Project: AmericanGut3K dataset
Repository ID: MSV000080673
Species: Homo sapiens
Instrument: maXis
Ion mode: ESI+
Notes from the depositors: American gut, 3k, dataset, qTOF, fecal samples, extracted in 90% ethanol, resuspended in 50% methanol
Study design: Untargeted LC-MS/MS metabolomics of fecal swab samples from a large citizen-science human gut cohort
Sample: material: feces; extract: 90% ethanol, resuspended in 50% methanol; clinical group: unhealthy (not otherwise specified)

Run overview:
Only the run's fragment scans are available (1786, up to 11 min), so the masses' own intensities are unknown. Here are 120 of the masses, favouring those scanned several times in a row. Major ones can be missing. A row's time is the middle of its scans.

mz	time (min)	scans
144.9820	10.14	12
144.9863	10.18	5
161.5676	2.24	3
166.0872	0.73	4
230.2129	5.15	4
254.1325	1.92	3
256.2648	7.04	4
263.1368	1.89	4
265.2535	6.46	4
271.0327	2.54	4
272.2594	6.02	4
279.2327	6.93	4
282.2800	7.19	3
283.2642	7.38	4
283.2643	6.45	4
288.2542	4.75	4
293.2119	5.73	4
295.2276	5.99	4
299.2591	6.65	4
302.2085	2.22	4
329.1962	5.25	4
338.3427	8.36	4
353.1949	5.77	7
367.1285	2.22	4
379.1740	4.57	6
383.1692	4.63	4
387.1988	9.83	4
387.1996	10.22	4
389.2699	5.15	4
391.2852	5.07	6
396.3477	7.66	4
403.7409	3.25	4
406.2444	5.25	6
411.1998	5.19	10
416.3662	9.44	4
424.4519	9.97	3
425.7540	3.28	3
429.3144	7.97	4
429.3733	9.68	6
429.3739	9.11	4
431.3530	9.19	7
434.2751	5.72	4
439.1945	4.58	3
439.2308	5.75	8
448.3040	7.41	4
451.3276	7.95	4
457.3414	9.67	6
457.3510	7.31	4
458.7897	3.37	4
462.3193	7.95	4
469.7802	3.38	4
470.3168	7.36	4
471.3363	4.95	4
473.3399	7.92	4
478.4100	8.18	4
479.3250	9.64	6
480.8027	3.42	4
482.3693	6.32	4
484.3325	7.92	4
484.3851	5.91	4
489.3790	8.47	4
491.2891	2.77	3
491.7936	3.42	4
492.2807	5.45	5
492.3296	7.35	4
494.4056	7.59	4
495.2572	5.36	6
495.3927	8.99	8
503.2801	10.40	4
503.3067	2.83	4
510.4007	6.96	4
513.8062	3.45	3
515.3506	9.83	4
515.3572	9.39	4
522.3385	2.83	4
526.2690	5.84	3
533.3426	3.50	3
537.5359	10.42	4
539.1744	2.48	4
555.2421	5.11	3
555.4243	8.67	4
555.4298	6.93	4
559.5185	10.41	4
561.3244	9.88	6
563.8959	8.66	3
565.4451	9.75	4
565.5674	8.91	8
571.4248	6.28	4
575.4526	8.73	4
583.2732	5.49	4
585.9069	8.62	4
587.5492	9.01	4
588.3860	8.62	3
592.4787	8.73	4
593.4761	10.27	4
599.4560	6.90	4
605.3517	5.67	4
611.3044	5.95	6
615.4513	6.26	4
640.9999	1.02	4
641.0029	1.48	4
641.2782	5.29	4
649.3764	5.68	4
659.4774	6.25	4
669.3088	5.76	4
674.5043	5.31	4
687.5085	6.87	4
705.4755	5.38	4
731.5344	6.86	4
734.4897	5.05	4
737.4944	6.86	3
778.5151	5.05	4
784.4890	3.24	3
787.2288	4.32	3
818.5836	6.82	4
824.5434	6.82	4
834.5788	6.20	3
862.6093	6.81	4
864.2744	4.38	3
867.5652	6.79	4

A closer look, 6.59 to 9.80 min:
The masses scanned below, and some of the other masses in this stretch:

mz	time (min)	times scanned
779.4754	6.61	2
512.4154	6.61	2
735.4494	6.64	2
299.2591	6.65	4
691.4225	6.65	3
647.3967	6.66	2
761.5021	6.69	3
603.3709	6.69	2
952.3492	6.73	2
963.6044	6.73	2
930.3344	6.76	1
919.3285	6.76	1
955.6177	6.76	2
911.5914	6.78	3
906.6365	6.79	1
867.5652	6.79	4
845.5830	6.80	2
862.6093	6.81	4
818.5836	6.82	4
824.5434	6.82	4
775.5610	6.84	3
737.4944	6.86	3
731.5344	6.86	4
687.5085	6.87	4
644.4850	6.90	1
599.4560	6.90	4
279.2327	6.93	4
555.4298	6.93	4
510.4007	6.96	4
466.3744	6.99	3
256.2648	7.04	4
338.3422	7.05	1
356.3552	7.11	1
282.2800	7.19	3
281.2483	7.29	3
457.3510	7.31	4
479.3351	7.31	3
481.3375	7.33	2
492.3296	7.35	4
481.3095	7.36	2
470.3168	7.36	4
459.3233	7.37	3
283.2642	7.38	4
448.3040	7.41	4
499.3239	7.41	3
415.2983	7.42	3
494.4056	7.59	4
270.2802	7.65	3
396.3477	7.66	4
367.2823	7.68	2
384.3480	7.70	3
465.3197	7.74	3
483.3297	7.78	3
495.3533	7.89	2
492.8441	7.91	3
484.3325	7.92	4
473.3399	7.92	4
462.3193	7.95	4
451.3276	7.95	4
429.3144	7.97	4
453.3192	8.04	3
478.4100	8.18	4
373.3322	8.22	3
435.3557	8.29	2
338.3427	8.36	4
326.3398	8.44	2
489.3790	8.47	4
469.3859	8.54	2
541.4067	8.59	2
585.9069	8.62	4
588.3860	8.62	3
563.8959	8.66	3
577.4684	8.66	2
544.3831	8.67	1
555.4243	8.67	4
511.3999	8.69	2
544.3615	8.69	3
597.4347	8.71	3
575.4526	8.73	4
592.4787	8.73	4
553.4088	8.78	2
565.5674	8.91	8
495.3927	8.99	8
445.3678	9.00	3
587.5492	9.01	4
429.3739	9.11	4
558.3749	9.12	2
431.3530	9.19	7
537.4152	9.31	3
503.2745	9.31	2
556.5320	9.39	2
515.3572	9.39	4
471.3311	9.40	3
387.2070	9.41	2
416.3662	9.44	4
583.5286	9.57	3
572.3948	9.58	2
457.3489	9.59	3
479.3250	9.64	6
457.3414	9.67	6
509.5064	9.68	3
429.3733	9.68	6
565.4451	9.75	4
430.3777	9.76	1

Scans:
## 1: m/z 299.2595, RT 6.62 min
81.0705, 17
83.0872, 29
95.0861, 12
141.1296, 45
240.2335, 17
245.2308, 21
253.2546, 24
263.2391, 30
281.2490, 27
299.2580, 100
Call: The ion is C18H35O3+. A better scan would help confirm this.

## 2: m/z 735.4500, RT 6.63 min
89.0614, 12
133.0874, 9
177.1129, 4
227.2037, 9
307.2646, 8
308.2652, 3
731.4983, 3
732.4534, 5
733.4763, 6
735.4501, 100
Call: Tentative composition C35H68NaO14+. Another ion of the same compound would help confirm this.

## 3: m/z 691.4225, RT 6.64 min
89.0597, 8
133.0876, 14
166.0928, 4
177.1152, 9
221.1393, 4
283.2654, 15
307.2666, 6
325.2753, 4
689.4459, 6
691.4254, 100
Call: Tentative composition C33H64NaO13+. Another ion of the same compound would help confirm this.

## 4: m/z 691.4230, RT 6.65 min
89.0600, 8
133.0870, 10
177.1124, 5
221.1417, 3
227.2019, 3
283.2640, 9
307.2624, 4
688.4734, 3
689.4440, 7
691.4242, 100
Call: Tentative composition C33H64NaO13+. Another ion of the same compound would help confirm this.

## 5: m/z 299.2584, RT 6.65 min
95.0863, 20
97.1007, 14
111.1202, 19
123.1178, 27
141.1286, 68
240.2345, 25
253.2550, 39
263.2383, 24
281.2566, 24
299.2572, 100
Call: The ion is C18H35O3+. A better scan would help confirm this.

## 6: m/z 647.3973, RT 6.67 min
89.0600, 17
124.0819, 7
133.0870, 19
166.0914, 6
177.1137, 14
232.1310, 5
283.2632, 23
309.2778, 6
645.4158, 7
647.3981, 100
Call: Small ions: 89.0600 C4H9O2+. Commonly read as 89.0600 (polyethylene glycol unit), though other structures fit.

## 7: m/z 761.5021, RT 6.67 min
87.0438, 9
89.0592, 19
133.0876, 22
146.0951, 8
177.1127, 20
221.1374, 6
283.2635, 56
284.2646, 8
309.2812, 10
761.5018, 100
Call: Tentative composition C40H73O13+. A better scan would help confirm this.
Peaks:
- 761.5018 = C40H73O13+ precursor
- 283.2635 = C18H35O2+
- 89.0592 = C4H9O2+
- 87.0438 = C4H7O2+

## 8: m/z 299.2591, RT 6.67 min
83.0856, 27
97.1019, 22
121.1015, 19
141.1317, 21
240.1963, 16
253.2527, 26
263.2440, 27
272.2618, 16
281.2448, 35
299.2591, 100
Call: The ion is C18H35O3+.

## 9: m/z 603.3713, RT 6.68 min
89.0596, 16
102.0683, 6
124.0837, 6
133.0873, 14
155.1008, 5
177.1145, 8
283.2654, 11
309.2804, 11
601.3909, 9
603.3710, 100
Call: Tentative composition C29H56NaO11+. Another ion of the same compound would help confirm this.

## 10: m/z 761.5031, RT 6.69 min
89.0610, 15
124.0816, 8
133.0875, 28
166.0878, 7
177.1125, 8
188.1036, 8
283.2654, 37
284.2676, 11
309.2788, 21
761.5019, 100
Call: Tentative composition C40H73O13+. A better scan would help confirm this.

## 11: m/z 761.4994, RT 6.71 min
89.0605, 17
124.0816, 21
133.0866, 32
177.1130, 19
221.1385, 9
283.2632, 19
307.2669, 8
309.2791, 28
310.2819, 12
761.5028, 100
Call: Tentative composition C40H73O13+. A better scan would help confirm this.
Peaks:
- 761.5028 = C40H73O13+ precursor
- 309.2791 = C20H37O2+
- 283.2632 = C18H35O2+
- 89.0605 = C4H9O2+

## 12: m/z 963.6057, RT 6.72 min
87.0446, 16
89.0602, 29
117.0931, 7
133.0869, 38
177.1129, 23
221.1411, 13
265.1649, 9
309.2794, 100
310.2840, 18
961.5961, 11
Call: Small ions: 89.0602 C4H9O2+, 87.0446 C4H7O2+. Commonly read as 89.0602 (polyethylene glycol unit), though other structures fit.

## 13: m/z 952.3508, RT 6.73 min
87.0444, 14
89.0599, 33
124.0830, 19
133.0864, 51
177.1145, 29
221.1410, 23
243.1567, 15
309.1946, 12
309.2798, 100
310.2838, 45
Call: Small ions: 89.0599 C4H9O2+, 87.0444 C4H7O2+. Commonly read as 89.0599 (polyethylene glycol unit), though other structures fit.

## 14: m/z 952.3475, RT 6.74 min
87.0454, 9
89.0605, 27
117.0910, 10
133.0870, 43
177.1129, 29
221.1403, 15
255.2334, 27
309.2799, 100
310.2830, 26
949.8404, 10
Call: Small ions: 117.0910 C6H13O2+, 89.0605 C4H9O2+. Commonly read as 89.0605 (polyethylene glycol unit), though other structures fit.

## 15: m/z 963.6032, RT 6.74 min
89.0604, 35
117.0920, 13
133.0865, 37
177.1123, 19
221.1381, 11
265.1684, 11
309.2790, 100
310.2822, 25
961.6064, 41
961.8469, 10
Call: Small ions: 89.0604 C4H9O2+. Commonly read as 89.0604 (polyethylene glycol unit), though other structures fit.

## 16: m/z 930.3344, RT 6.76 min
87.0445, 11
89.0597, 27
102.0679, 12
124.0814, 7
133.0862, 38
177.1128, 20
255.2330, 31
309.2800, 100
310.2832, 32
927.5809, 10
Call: Small ions: 89.0597 C4H9O2+, 87.0445 C4H7O2+. Commonly read as 89.0597 (polyethylene glycol unit), though other structures fit.

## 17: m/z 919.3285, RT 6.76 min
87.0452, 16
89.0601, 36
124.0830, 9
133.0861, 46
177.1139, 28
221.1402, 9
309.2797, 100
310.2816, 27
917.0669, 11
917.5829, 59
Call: Small ions: 89.0601 C4H9O2+. Commonly read as 89.0601 (polyethylene glycol unit), though other structures fit.

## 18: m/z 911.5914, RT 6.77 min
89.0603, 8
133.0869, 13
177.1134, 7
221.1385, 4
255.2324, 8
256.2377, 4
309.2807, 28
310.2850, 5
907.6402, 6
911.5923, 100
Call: The ion is C44H88NaO17+. Another ion of the same compound would help confirm this.

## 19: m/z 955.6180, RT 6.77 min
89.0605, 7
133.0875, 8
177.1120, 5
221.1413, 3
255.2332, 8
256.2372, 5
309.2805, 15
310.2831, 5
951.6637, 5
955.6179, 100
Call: The ion is C46H92NaO18+. Another ion of the same compound would help confirm this.

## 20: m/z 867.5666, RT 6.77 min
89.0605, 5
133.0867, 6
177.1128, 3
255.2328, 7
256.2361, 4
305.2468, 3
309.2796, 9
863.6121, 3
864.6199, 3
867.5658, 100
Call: [M+Na]+ of C42H84O16; a weak lead is CCCCCCCCCCCCCC(=O)OCCOCCOCCOCCOCCOCCOCCOCCOCCOCCOCCOCCOCCOCCO or something close to it. Another ion of the same compound would help confirm this.
Peaks:
- 867.5658 = C42H84NaO16+ precursor
- 309.2796 = C20H37O2+
- 305.2468 = C20H33O2+
- 255.2328 = C16H31O2+
- 89.0605 = C4H9O2+

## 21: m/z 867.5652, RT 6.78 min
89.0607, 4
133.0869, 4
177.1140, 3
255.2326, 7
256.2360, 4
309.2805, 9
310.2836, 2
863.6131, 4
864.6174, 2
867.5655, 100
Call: Unassigned.

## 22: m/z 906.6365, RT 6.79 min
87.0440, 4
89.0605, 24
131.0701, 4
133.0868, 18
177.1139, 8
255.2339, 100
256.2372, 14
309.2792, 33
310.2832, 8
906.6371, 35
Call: Tentative composition C62H84NO4+. Another ion of the same compound would help confirm this.

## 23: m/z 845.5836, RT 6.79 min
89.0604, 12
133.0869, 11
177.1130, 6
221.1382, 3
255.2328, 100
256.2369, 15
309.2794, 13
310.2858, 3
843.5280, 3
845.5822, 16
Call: Comes out with scan 20, and together they fit one molecule, C42H84O16, as [M+Na]+ there and [M+H]+ here. [M+H]+ of C42H84O16; a weak lead is CCCCCCCCCCCCCC(=O)OCCOCCOCCOCCOCCOCCOCCOCCOCCOCCOCCOCCOCCOCCO or something close to it.
Peaks:
- 845.5822 = C42H85O16+ precursor
- 309.2794 = C20H37O2+
- 255.2328 = C16H31O2+
- 89.0604 = C4H9O2+

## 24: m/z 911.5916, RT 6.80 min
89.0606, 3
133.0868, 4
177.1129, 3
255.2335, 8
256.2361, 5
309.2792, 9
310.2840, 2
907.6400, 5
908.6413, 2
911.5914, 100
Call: Tentative composition C62H80NaO4+. Another ion of the same compound would help confirm this.

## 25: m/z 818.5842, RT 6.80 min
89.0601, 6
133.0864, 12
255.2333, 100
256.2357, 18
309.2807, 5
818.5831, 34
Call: Tentative composition C40H84NO15+. A better scan would help confirm this.

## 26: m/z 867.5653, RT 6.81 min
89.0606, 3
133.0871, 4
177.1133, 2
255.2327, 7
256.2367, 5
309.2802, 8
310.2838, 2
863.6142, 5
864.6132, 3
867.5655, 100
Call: Small ions: 89.0606 C4H9O2+. Commonly read as 89.0606 (polyethylene glycol unit), though other structures fit.

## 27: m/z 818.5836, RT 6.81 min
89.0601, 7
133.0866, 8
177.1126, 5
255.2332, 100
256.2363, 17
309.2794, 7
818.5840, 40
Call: The ion is C40H84NO15+.

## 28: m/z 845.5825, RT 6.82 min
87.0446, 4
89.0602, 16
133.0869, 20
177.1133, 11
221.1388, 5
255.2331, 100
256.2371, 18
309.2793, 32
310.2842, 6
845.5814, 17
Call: Appears at about the same time as scan 20, and the two masses fit one molecule, C42H84O16, as [M+Na]+ there and [M+H]+ here. So this ion is probably C42H85O16+.

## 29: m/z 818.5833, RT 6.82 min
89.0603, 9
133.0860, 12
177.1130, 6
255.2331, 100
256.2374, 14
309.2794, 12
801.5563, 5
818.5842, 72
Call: Tentative composition C40H84NO15+. A better scan would help confirm this.

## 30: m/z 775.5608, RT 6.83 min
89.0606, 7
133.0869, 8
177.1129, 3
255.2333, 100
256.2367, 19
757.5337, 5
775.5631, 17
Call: Tentative composition C39H81O14+. What was isolated is the M+2 isotope of that ion.

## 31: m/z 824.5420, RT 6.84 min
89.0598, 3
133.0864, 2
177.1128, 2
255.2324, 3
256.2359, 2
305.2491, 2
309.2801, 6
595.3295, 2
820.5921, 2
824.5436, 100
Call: Small ions: 89.0598 C4H9O2+. Commonly read as 89.0598 (polyethylene glycol unit), though other structures fit.

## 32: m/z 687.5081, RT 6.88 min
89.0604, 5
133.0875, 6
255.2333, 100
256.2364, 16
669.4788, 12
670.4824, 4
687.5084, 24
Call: Tentative composition C35H73O12+. What was isolated is the M+2 isotope of that ion.

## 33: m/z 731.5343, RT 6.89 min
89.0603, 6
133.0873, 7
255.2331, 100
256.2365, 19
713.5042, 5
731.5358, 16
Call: Tentative composition C37H77O13+. What was isolated is the M+2 isotope of that ion.

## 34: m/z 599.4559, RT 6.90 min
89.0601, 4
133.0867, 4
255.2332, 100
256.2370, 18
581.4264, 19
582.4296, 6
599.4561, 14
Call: Tentative composition C31H65O10+. What was isolated is the M+2 isotope of that ion.

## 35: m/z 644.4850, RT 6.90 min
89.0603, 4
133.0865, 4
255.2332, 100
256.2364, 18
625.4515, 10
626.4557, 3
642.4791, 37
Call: Tentative composition C34H71KNO7+. Another ion of the same compound would help confirm this.

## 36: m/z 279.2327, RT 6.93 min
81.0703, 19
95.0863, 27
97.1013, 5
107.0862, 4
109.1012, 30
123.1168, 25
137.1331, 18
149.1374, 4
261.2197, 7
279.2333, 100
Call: Likely the lipid FA 18:3 (C18H30O2, [M+H]+).
Peaks:
- 279.2333 = C18H31O2+ precursor
- 261.2197 = C18H29O+ loss of H2O
- 137.1331 = C10H17+ loss of C8H14O2
- 123.1168 = C9H15+ loss of C9H16O2
- 109.1012 = C8H13+ loss of C10H18O2
- 107.0862 = C8H11+ loss of C10H20O2
- 97.1013 = C7H13+ loss of C11H18O2
- 95.0863 = C7H11+ loss of C11H20O2
- 81.0703 = C6H9+ loss of C12H22O2

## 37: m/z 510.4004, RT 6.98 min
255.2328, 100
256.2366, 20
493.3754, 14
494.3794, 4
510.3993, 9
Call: [M+NH4]+ of C26H52O8; a weak lead is CCCCCCCCCCCCCC(=O)OCCOCCOCCOCCOCCOCCO or something close to it. Likely class: Fatty Acyls.
Peaks:
- 510.3993 = C26H56NO8+ precursor
- 493.3754 = C26H53O8+ loss of NH3
- 255.2328 = C16H31O2+

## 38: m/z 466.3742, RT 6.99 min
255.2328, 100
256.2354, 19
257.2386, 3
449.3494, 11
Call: [M+NH4]+ of C24H48O7; a weak lead is CCCCCCCCCCCCCC(=O)OCCOCCOCCOCCOCCO or something close to it. Likely class: Fatty Acyls.
Peaks:
- 255.2328 = C16H31O2+

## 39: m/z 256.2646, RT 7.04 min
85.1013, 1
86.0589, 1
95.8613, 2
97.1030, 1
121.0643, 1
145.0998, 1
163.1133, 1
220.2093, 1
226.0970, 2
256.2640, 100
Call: The ion is C16H34NO+. A better scan would help confirm this.

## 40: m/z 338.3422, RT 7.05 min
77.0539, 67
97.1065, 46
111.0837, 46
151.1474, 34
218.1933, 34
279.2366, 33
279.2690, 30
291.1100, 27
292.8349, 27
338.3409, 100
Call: The ion is C22H44NO+. A better scan would help confirm this.

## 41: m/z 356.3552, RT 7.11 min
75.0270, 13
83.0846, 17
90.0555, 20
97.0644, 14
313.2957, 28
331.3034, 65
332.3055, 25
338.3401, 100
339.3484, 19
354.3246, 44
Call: Small ions: 90.0555 C3H8NO2+, 83.0846 C6H11+.

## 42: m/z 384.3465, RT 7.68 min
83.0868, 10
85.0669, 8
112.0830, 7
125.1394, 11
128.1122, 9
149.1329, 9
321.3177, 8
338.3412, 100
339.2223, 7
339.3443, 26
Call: The ion is C23H46NO3+.
Peaks:
- 338.3412 = C22H44NO+ loss of CH2O2
- 149.1329 = C11H17+

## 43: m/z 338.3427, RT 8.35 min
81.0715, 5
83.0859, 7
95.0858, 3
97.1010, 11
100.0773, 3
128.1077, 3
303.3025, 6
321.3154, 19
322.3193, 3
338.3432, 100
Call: C22H44NO+; most likely C22H43NO as [M+H]+. No structure assigned. Likely class: Fatty Acyls.
Peaks:
- 338.3432 = C22H44NO+ precursor
- 321.3154 = C22H41O+ loss of NH3
- 303.3025 = C22H39+ loss of H2O + NH3
- 128.1077 = C7H14NO+
- 97.1010 = C7H13+
- 95.0858 = C7H11+
- 83.0859 = C6H11+

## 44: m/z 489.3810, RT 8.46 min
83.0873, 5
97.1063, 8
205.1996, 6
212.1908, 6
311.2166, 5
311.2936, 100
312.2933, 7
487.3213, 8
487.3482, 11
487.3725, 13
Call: C27H53O7+; most likely C27H52O7 as [M+H]+. No structure assigned.
Peaks:
- 311.2936 = C20H39O2+ loss of C7H14O5
Candidates for C27H52O7 [M+H]+, with the chance of each:
- CCCCCCCCCCCCCCCCCC(=O)OCCOCCOCCOCCC(=O)O, p=23%
- CCCCCCCCCCCCCCCCCC(=O)OCCOCCOCCOCC(=O)OC, p=4%
- none of these, p=73%

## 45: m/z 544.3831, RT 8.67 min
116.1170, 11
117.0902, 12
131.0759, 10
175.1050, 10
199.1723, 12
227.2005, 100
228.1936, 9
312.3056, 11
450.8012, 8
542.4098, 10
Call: Small ions: 116.1170 C5H14N3+.

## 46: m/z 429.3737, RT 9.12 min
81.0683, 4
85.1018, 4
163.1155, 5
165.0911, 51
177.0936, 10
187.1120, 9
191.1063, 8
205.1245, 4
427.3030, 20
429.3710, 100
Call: The ion is C29H49O2+.
Peaks:
- 429.3710 = C29H49O2+ precursor
- 191.1063 = C12H15O2+
- 187.1120 = C13H15O+
- 165.0911 = C10H13O2+
- 85.1018 = C6H13+

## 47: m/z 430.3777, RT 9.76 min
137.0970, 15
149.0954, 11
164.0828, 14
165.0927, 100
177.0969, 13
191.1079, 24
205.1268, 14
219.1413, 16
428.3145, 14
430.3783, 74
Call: Tentative composition C29H49O2+. What was isolated is the M+1 isotope of that ion.

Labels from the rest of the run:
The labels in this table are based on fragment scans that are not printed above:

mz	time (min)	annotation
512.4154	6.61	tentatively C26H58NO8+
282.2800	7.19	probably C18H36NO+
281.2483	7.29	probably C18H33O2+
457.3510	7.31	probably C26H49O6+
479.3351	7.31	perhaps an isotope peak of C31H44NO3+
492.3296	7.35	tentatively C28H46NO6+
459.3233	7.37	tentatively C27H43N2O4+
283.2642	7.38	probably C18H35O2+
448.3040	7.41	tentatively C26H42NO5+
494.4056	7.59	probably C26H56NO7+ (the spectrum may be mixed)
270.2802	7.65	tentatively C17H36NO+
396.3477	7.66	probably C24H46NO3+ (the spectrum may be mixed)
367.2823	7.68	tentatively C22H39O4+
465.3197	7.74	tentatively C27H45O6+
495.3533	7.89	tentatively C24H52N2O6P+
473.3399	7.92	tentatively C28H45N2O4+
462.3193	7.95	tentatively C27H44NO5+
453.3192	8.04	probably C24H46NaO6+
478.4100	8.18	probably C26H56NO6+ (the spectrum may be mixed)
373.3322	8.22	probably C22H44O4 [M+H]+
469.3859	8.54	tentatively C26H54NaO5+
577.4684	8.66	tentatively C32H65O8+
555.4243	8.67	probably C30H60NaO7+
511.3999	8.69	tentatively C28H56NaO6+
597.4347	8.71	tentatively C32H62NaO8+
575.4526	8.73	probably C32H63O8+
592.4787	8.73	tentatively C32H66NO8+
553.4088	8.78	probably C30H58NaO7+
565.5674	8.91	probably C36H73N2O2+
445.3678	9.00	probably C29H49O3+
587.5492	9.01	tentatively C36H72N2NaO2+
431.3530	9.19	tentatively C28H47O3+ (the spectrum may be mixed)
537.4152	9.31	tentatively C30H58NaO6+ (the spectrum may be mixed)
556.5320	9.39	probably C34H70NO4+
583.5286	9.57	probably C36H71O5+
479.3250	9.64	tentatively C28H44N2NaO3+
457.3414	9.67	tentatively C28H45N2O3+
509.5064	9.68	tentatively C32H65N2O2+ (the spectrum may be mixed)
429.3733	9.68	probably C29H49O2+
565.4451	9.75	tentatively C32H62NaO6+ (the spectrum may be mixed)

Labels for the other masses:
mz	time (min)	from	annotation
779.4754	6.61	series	probably a PEG-type polymer or detergent, in a series with steps of C2H4O
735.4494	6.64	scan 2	tentatively C35H68NaO14+, in a PEG-type series, so probably a contaminant
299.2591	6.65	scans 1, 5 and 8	probably C18H35O3+
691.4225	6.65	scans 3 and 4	tentatively C33H64NaO13+, in a PEG-type series, so probably a contaminant
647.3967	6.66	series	probably a PEG-type polymer or detergent, in a series with steps of C2H4O
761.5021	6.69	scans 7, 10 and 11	tentatively C40H73O13+
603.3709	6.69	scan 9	tentatively C29H56NaO11+, in a PEG-type series, so probably a contaminant
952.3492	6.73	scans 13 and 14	no label
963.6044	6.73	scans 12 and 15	no label
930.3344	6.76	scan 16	no label
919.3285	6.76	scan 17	no label
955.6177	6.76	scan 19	probably C46H92NaO18+
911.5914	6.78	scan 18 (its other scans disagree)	probably C44H88NaO17+
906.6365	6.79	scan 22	tentatively C62H84NO4+
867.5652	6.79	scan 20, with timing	probably [M+Na]+ of the molecule that gives 845.5830 (C42H84O16), usually a lab contaminant
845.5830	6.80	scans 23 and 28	tentatively CCCCCCCCCCCCCC(=O)OCCOCCOCCOCCOCCOCCOCCOCCOCCOCCOCCOCCOCCOCCO or an isomer, C42H84O16 [M+H]+, usually a lab contaminant
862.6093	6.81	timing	probably [M+NH4]+ of the molecule that gives 845.5830 (C42H84O16), usually a lab contaminant
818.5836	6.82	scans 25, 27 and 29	tentatively C40H84NO15+
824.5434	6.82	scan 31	no label
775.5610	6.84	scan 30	perhaps an isotope peak of C39H81O14+
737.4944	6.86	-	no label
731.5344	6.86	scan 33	perhaps an isotope peak of C37H77O13+
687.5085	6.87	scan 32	perhaps an isotope peak of C35H73O12+
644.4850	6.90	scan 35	tentatively C34H71KNO7+
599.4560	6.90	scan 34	perhaps an isotope peak of C31H65O10+
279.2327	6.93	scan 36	likely FA 18:3, C18H30O2 [M+H]+
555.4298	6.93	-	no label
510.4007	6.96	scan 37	tentatively CCCCCCCCCCCCCC(=O)OCCOCCOCCOCCOCCOCCO or an isomer, C26H52O8 [M+NH4]+, usually a lab contaminant
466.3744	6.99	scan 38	tentatively CCCCCCCCCCCCCC(=O)OCCOCCOCCOCCOCCO or an isomer, C24H48O7 [M+NH4]+, usually a lab contaminant
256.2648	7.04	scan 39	probably C16H34NO+
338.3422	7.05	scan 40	probably C22H44NO+
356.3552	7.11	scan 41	no label
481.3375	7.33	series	probably a PEG-type polymer or detergent, in a series with steps of C2H4O
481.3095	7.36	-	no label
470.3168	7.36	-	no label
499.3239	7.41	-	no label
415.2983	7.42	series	probably a PEG-type polymer or detergent, in a series with steps of C2H4O
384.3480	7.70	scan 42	C23H46NO3+
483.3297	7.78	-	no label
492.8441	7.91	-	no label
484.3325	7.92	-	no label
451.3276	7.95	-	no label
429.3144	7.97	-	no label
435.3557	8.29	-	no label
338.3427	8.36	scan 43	probably C22H43NO [M+H]+
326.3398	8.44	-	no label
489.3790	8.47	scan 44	probably C27H52O7 [M+H]+
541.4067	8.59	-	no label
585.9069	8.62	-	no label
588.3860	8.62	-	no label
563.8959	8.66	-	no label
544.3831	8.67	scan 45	no label
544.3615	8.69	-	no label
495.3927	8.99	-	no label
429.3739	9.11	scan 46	C29H49O2+
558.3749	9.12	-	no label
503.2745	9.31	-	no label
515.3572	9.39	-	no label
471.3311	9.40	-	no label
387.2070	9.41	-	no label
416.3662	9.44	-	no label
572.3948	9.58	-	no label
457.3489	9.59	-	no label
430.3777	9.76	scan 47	perhaps an isotope peak of C29H49O2+

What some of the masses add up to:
- At 6.80 min, 3 masses probably come from one molecule, tentatively CCCCCCCCCCCCCC(=O)OCCOCCOCCOCCOCCOCCOCCOCCOCCOCCOCCOCCOCCOCCO or an isomer (C42H84O16), usually a lab contaminant: 845.5830 [M+H]+, 867.5652 [M+Na]+ and 862.6093 [M+NH4]+.